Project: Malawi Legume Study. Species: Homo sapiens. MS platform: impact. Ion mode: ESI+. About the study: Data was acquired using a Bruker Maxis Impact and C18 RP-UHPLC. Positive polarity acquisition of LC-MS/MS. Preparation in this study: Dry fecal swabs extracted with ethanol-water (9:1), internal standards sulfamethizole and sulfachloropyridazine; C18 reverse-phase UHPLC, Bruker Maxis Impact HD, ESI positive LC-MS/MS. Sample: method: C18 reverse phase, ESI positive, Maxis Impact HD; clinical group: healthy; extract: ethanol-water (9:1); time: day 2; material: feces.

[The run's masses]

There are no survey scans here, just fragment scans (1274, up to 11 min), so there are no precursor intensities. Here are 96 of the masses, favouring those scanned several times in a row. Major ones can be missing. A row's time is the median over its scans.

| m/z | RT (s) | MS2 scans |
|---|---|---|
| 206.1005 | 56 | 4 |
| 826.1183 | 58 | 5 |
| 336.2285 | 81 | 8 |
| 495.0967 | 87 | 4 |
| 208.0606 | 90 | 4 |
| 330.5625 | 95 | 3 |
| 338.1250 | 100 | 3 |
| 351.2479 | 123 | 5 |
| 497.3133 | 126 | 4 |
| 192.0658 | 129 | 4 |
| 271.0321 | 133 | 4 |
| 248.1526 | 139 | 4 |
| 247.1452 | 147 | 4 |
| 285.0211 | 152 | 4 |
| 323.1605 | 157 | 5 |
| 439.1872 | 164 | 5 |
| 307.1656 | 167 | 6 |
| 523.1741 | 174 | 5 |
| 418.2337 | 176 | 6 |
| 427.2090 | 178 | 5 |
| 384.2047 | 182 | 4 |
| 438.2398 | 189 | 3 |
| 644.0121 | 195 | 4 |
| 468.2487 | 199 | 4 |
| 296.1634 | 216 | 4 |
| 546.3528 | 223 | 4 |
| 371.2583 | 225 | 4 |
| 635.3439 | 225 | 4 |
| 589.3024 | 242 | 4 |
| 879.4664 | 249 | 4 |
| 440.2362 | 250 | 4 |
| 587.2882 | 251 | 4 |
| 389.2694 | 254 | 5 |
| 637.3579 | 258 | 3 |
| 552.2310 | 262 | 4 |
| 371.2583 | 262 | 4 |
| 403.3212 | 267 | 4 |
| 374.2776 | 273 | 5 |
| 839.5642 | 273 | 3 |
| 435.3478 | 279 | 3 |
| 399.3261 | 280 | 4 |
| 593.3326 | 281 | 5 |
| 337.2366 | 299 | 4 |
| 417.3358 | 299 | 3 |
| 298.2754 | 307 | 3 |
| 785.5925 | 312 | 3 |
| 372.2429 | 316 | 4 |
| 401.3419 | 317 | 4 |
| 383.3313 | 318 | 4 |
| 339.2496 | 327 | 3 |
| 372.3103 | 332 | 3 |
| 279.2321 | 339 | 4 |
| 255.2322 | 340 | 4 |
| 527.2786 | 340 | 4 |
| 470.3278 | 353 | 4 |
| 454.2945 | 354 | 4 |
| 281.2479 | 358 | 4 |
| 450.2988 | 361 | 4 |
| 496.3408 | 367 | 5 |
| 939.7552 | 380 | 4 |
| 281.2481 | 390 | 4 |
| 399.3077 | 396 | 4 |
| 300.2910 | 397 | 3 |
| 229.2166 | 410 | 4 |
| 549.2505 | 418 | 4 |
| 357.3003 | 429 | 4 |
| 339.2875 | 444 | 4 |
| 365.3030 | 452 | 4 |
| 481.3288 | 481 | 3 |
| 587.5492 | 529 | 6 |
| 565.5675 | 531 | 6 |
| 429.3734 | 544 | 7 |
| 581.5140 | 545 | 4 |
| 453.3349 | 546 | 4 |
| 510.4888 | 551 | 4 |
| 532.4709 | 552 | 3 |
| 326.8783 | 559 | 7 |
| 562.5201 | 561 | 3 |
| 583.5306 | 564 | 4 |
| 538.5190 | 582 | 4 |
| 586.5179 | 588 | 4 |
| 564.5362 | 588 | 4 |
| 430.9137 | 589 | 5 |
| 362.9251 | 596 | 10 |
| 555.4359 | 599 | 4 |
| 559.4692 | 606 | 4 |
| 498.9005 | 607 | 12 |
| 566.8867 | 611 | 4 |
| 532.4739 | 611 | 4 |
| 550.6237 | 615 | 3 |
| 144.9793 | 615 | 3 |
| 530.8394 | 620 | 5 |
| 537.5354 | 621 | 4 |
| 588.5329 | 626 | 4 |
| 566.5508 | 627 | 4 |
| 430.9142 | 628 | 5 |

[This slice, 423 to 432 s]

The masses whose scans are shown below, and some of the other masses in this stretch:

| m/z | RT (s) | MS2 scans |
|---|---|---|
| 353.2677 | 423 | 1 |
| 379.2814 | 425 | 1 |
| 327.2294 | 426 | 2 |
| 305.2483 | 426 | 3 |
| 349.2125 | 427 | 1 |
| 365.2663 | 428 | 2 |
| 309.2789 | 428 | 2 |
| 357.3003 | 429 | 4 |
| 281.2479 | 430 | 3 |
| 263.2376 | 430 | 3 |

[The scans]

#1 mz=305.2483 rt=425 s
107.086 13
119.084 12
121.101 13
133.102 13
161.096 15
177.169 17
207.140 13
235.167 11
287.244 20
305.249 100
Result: The ion is C20H33O2+.

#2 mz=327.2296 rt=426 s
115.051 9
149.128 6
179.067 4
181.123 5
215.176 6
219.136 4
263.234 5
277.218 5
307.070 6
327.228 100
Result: Best ion formula, uncertain: C20H32NaO2+.

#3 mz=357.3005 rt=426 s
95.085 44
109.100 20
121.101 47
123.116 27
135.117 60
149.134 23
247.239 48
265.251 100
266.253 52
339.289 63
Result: The ion is C21H41O4+. A better scan would help confirm this.

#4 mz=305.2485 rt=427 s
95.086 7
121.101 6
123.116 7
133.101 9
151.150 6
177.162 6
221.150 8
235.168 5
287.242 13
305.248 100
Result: The ion is C20H33O2+.

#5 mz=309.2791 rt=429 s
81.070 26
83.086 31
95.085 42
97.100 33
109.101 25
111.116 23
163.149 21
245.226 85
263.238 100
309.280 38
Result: The ion is C20H37O2+. Likely class: Fatty Acyls.
Assigned peaks: 81.070: C6H9+; 83.086: C6H11+; 95.085: C7H11+; 97.100: C7H13+; 109.101: C8H13+; 111.116: C8H15+; 163.149: C12H19+; 245.226: C18H29+; 309.280: C20H37O2+ (precursor)

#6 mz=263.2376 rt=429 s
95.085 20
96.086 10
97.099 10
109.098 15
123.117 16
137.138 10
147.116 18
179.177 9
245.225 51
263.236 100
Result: Tentatively the lipid FA 18:2 (C18H32O2, [M+H-H2O]+).

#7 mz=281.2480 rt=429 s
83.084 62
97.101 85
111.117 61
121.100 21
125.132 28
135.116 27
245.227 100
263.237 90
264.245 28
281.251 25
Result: Elutes with scan 6, and together they fit one molecule, C18H32O2, as [M+H-H2O]+ there and [M+H]+ here. That would make the ion C18H33O2+.
Assigned peaks: 97.101: C7H13+; 111.117: C8H15+; 125.132: C9H17+; 245.227: C18H29+ (loss of 2 H2O); 263.237: C18H31O+ (loss of H2O); 281.251: C18H33O2+ (precursor)

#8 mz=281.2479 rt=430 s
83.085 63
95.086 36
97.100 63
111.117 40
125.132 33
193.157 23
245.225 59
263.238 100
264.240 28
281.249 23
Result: Comes out with scan 6, and together they fit one molecule, C18H32O2, as [M+H-H2O]+ there and [M+H]+ here. That would make the ion C18H33O2+.
Assigned peaks: 83.085: C6H11+; 95.086: C7H11+; 97.100: C7H13+; 111.117: C8H15+; 125.132: C9H17+; 245.225: C18H29+ (loss of 2 H2O); 281.249: C18H33O2+ (precursor)

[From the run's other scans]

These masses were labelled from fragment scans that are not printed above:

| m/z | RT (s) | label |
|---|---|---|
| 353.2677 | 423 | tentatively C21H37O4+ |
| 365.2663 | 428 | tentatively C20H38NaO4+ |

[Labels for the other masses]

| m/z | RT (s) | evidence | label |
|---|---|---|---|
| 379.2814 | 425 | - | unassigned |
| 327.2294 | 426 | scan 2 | tentatively C20H32NaO2+ |
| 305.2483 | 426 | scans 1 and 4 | probably C20H33O2+ |
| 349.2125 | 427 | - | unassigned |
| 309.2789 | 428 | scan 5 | C20H37O2+ |
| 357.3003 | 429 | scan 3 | probably C21H41O4+ |
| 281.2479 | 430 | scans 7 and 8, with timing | probably [M+H]+ of the molecule that gives 263.2376 (tentatively FA 18:2) |
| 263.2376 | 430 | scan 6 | tentatively FA 18:2, C18H32O2 [M+H-H2O]+ |

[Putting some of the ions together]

- At 430 s, 2 masses probably come from one molecule, tentatively FA 18:2 (C18H32O2): 263.2376 [M+H-H2O]+ and 281.2479 [M+H]+.